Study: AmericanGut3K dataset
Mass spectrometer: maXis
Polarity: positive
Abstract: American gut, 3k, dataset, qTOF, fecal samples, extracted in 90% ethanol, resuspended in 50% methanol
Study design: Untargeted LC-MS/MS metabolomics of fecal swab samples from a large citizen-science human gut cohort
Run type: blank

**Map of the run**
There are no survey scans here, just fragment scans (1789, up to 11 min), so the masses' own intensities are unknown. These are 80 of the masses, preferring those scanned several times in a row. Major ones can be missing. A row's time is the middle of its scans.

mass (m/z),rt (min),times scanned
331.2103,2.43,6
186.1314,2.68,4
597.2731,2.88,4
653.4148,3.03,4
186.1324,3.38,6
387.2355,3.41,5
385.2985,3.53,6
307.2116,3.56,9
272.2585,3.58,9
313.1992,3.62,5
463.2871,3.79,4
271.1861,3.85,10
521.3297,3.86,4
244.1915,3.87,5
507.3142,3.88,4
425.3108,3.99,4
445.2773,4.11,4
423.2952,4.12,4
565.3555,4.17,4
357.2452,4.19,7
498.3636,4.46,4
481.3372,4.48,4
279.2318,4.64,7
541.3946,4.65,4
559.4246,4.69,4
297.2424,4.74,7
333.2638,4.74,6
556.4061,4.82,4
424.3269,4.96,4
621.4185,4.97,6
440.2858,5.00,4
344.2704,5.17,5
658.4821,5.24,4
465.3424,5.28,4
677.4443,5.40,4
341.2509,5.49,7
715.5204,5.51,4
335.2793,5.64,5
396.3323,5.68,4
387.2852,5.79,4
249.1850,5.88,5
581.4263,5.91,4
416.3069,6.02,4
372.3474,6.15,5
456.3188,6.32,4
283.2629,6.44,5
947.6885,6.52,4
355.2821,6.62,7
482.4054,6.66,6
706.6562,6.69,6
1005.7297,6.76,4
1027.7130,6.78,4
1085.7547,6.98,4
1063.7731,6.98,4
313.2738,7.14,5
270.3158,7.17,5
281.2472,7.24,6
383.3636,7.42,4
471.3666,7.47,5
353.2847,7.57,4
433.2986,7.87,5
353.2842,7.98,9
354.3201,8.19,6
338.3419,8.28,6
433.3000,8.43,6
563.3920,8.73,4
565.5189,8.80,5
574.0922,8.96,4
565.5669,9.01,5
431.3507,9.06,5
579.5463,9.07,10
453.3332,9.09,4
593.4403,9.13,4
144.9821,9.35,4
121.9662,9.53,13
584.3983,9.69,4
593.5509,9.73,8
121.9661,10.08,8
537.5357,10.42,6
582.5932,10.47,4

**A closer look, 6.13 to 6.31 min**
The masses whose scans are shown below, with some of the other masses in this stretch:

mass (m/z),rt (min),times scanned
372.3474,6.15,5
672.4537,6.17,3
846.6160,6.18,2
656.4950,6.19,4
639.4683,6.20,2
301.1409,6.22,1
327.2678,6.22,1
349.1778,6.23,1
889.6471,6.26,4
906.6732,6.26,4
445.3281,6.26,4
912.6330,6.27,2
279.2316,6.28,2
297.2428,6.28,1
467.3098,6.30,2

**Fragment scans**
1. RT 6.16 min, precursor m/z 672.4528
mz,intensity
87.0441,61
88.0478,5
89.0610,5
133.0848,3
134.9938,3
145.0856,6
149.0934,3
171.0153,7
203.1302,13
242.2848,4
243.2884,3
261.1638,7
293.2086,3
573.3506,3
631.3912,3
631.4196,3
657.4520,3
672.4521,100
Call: Tentative composition C32H66NO13+.
Structure candidates for C32H62O13 [M+NH4]+, most likely first: CCCCCCCCCCCCCCCCOCC(COC1OC(CO)C(OC2OC(CO)C(O)C(O)C2O)C(O)C1O)OC: 15% | CCCCCCCCCC(=O)OCCOCCOCCOCCOCCOCCOCCOCCOCCOCCOC(C)=O: 5% | CCCCCCCCCC(=O)OCCOCCOCCOCCOCCOCCOCCOCCOCCOCCC(=O)OC: 4% | something else: 76%
Peaks: 87.0441 C4H7O2+ | 133.0848 C6H13O3+ | 145.0856 C7H13O3+ | 171.0153 C6H5NO5+• | 203.1302 C13H17NO+• | 242.2848 C16H36N+ | 261.1638 C20H21+ | 672.4521 C32H66NO13+ (precursor)

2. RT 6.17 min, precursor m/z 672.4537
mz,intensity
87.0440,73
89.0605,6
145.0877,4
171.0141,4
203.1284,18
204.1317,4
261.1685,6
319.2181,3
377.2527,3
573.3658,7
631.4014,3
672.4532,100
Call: Low-mass fragments fit 89.0605 C4H9O2+, 87.0440 C4H7O2+. No confident formula. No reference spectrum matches.

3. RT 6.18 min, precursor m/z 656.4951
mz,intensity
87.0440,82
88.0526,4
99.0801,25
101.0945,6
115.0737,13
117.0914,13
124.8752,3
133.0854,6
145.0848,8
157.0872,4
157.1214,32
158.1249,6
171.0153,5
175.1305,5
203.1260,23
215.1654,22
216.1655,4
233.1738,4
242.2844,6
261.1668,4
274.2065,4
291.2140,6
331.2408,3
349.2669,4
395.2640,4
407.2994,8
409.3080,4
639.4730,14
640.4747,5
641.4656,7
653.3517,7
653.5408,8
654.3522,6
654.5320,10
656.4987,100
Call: Low-mass fragments fit 117.0914 C6H13O2+, 87.0440 C4H7O2+. No confident formula. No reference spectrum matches.

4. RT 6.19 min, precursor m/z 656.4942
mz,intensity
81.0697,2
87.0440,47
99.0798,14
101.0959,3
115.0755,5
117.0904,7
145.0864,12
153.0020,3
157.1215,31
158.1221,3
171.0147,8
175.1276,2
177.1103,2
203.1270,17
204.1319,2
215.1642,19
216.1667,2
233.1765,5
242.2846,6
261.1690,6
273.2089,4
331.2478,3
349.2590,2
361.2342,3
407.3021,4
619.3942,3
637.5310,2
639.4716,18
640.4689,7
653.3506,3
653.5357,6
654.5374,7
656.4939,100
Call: Tentative composition C33H70NO11+. This ion alone may not settle the call.
Peaks: 81.0697 C6H9+ | 87.0440 C4H7O2+ | 99.0798 C6H11O+ | 101.0959 C6H13O+ | 115.0755 C6H11O2+ | 117.0904 C6H13O2+ | 145.0864 C7H13O3+ | 157.1215 C9H17O2+ | 203.1270 C10H19O4+ | 215.1642 C12H23O3+ | 233.1765 C15H23NO+• | 242.2846 C16H36N+ | 261.1690 C13H25O5+ | 331.2478 C18H35O5+ | 349.2590 C18H37O6+ | 407.3021 C21H43O7+ | 656.4939 C33H70NO11+ (precursor)

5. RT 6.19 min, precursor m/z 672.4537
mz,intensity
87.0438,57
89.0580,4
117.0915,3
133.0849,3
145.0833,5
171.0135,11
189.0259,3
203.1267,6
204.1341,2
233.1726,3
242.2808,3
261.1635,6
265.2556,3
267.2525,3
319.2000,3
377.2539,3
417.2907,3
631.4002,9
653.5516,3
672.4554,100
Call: Low-mass fragments fit 117.0915 C6H13O2+, 87.0438 C4H7O2+. No confident formula. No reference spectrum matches.

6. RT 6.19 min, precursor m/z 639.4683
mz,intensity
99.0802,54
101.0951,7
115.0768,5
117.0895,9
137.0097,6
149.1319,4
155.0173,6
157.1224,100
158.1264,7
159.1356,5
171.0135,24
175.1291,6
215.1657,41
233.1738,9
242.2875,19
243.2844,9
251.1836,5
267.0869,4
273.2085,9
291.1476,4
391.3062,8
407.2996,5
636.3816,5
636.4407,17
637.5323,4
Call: Tentative composition C33H67O11+. This scan alone may not settle the call.
Peaks: 99.0802 C6H11O+ | 101.0951 C6H13O+ | 149.1319 C11H17+ | 157.1224 C9H17O2+ | 233.1738 C12H25O4+ | 251.1836 C12H27O5+ | 267.0869 C13H15O6+ | 391.3062 C21H43O6+ | 407.2996 C21H43O7+

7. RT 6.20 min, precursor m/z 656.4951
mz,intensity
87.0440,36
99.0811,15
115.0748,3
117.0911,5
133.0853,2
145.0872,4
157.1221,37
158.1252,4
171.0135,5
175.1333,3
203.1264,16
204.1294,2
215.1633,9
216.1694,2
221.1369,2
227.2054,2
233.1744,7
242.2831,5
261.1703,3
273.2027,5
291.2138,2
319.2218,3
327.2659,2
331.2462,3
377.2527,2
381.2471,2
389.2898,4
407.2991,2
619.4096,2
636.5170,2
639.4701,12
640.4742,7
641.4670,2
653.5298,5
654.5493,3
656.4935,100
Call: Tentative composition C33H70NO11+. This ion alone may not settle the call.
Peaks: 87.0440 C4H7O2+ | 99.0811 C6H11O+ | 115.0748 C6H11O2+ | 117.0911 C6H13O2+ | 133.0853 C6H13O3+ | 157.1221 C9H17O2+ | 175.1333 C9H19O3+ | 203.1264 C10H19O4+ | 215.1633 C12H23O3+ | 221.1369 C10H21O5+ | 233.1744 C12H25O4+ | 242.2831 C16H36N+ | 261.1703 C13H25O5+ | 327.2659 C23H35O+ | 331.2462 C18H35O5+ | 381.2471 C18H37O8+ | 407.2991 C21H43O7+ | 639.4701 C33H67O11+ loss of NH3 | 656.4935 C33H70NO11+ (precursor)

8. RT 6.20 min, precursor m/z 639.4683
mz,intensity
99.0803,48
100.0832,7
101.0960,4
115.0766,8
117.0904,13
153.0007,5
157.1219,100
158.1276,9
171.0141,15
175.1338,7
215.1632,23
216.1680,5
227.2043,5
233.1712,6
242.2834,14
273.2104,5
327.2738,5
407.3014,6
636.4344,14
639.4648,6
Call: Likely formula C33H66O11 ([M+H]+, ion C33H67O11+).
Structure candidates, most likely first: PPG (11), CC(O)COC(C)COC(C)COC(C)COC(C)COC(C)COC(C)COC(C)COC(C)COC(C)COC(C)CO as [M+H-H2O]+: 8% | CCC(C)(C)C(=O)OCC(C)OCC(C)OCC(C)OCC(C)OCC(C)OCC(C)OCC(C)OCC(C)OCC(C)O as [M+H]+: 4% | something else: 88%
Peaks: 99.0803 C6H11O+ | 101.0960 C6H13O+ | 117.0904 C6H13O2+ | 157.1219 C9H17O2+ | 215.1632 C12H23O3+ | 407.3014 C21H43O7+ | 639.4648 C33H67O11+ (precursor)

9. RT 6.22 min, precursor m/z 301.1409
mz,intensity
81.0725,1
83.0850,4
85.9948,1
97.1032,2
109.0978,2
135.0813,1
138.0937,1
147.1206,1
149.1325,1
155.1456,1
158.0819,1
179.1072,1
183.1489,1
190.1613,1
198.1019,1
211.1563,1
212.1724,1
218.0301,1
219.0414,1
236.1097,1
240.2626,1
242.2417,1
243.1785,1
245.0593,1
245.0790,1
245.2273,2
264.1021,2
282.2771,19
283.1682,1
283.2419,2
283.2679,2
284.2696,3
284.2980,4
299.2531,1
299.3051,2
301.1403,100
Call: Tentative composition C16H22NaO4+.

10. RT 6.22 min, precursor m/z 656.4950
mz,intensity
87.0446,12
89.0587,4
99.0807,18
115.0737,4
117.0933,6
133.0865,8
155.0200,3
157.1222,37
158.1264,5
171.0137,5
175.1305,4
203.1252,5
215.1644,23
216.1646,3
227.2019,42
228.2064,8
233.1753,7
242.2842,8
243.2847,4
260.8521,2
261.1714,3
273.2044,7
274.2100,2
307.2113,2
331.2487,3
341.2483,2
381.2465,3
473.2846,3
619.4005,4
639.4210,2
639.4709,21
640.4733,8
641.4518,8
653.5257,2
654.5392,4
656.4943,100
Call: Elutes with scan 8, and the two masses fit one molecule, C33H66O11, as [M+H]+ there and [M+NH4]+ here. Without that clue: Low-mass fragments fit 133.0865 C6H13O3+, 99.0807 C6H11O+, 89.0587 C4H9O2+, 87.0446 C4H7O2+. No confident formula. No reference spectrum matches.

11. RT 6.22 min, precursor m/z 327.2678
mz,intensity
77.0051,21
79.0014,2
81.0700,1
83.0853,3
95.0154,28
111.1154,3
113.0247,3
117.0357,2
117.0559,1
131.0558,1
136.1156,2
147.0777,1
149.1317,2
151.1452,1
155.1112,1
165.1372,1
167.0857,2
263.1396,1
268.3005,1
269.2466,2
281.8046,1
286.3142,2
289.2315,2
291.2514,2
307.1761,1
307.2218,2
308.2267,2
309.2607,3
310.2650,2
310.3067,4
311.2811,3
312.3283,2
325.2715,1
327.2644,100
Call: Low-mass fragments fit 149.1317 C11H17+, 83.0853 C6H11+. No confident formula. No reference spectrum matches.

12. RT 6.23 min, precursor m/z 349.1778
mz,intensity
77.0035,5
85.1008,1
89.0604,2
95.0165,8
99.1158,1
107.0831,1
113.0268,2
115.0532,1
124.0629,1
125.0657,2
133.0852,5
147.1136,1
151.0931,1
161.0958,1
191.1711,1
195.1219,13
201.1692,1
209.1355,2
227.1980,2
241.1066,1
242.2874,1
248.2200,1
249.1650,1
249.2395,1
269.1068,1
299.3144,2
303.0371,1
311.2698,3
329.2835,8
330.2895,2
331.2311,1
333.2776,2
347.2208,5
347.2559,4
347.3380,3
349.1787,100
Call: Low-mass fragments fit 115.0532 C9H7+, 99.1158 C7H15+, 89.0604 C4H9O2+, 85.1008 C6H13+. No confident formula. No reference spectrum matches.

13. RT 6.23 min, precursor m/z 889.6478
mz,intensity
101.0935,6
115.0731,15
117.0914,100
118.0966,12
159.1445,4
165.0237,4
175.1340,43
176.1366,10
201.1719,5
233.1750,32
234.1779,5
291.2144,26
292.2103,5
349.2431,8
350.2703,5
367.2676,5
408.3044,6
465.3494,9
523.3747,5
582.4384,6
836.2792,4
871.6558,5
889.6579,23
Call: Tentatively CC(O)COC(C)COC(C)COC(C)COC(C)COC(C)COC(C)COC(C)COC(C)COC(C)COC(C)COC(C)COC(C)COC(C)COC(C)CO (C45H92O16, [M+H]+). This scan alone may not settle the call.
Structure candidates for C45H92O16 [M+H]+, most likely first: CC(O)COC(C)COC(C)COC(C)COC(C)COC(C)COC(C)COC(C)COC(C)COC(C)COC(C)COC(C)COC(C)COC(C)COC(C)CO: 66% | something else: 34%
Peaks: 117.0914 C6H13O2+ | 233.1750 C12H25O4+ | 291.2144 C15H31O5+ | 367.2676 C18H39O7+ | 465.3494 C35H45+

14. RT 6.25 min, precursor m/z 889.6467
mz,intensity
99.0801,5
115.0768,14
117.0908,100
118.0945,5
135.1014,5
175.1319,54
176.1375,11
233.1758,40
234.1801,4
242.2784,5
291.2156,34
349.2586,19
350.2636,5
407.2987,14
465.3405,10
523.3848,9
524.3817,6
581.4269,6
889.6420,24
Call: Tentatively CC(O)COC(C)COC(C)COC(C)COC(C)COC(C)COC(C)COC(C)COC(C)COC(C)COC(C)COC(C)COC(C)COC(C)COC(C)CO (C45H92O16, [M+H]+). Likely class: Organooxygen compounds.
Structure candidates for C45H92O16 [M+H]+, most likely first: CC(O)COC(C)COC(C)COC(C)COC(C)COC(C)COC(C)COC(C)COC(C)COC(C)COC(C)COC(C)COC(C)COC(C)COC(C)CO: 69% | something else: 31%
Peaks: 99.0801 C6H11O+ | 117.0908 C6H13O2+ | 135.1014 C6H15O3+ | 175.1319 C9H19O3+ | 291.2156 C15H31O5+ | 349.2586 C18H37O6+ | 407.2987 C21H43O7+ | 465.3405 C24H49O8+ | 523.3848 C27H55O9+ | 581.4269 C30H61O10+ | 889.6420 C45H93O16+ (precursor)

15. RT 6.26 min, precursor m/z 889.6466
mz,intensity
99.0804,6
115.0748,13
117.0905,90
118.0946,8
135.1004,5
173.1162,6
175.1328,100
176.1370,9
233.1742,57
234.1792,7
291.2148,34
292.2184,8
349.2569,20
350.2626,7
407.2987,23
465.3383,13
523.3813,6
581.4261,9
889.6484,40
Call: Tentatively CC(O)COC(C)COC(C)COC(C)COC(C)COC(C)COC(C)COC(C)COC(C)COC(C)COC(C)COC(C)COC(C)COC(C)COC(C)CO (C45H92O16, [M+H]+).
Structure candidates for C45H92O16 [M+H]+, most likely first: CC(O)COC(C)COC(C)COC(C)COC(C)COC(C)COC(C)COC(C)COC(C)COC(C)COC(C)COC(C)COC(C)COC(C)COC(C)CO: 70% | something else: 30%
Peaks: 99.0804 C6H11O+ | 115.0748 C6H11O2+ | 117.0905 C6H13O2+ | 135.1004 C6H15O3+ | 173.1162 C9H17O3+ | 175.1328 C9H19O3+ | 233.1742 C12H25O4+ | 291.2148 C15H31O5+ | 349.2569 C18H37O6+ | 407.2987 C21H43O7+ | 523.3813 C27H55O9+ | 581.4261 C30H61O10+ | 889.6484 C45H93O16+ (precursor)

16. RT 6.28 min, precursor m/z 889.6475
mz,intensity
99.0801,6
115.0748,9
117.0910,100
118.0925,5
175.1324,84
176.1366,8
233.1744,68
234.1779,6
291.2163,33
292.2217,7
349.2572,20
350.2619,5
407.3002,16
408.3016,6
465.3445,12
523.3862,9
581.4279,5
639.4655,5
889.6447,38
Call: Tentatively CC(O)COC(C)COC(C)COC(C)COC(C)COC(C)COC(C)COC(C)COC(C)COC(C)COC(C)COC(C)COC(C)COC(C)COC(C)CO (C45H92O16, [M+H]+).
Structure candidates for C45H92O16 [M+H]+, most likely first: CC(O)COC(C)COC(C)COC(C)COC(C)COC(C)COC(C)COC(C)COC(C)COC(C)COC(C)COC(C)COC(C)COC(C)COC(C)CO: 70% | something else: 30%
Peaks: 99.0801 C6H11O+ | 115.0748 C6H11O2+ | 117.0910 C6H13O2+ | 175.1324 C9H19O3+ | 233.1744 C12H25O4+ | 291.2163 C15H31O5+ | 349.2572 C18H37O6+ | 407.3002 C21H43O7+ | 523.3862 C27H55O9+ | 581.4279 C30H61O10+ | 639.4655 C33H67O11+ | 889.6447 C45H93O16+ (precursor)

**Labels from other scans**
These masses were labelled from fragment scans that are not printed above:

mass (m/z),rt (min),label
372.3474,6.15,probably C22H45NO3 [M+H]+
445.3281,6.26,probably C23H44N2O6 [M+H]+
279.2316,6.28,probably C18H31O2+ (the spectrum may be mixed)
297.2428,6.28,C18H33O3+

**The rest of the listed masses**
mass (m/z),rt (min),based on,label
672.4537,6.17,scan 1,tentatively C32H66NO13+
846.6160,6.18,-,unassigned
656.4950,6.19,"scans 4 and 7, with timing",probably [M+NH4]+ of the molecule that gives 639.4683 (C33H66O11)
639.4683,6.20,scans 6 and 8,probably C33H66O11 [M+H]+
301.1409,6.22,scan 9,tentatively C16H22NaO4+
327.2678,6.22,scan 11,unassigned
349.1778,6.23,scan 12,unassigned
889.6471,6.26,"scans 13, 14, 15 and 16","tentatively CC(O)COC(C)COC(C)COC(C)COC(C)COC(C)COC(C)COC(C)COC(C)COC(C)COC(C)COC(C)COC(C)COC(C)COC(C)CO, C45H92O16 [M+H]+, usually a lab contaminant"
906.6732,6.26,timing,"probably [M+NH4]+ of the molecule that gives 889.6471 (C45H92O16), usually a lab contaminant"
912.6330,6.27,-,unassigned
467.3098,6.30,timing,probably [M+Na]+ of the molecule that gives 445.3281 (C23H44N2O6)

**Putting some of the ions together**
- At 6.20 min, 2 masses probably come from one molecule, C33H66O11: 639.4683 [M+H]+ and 656.4950 [M+NH4]+.
- At 6.26 min, 2 masses probably come from one molecule, tentatively CC(O)COC(C)COC(C)COC(C)COC(C)COC(C)COC(C)COC(C)COC(C)COC(C)COC(C)COC(C)COC(C)COC(C)COC(C)CO (C45H92O16), usually a lab contaminant: 889.6471 [M+H]+ and 906.6732 [M+NH4]+.
- At 6.26 min, 2 masses probably come from one molecule, C23H44N2O6: 445.3281 [M+H]+ and 467.3098 [M+Na]+.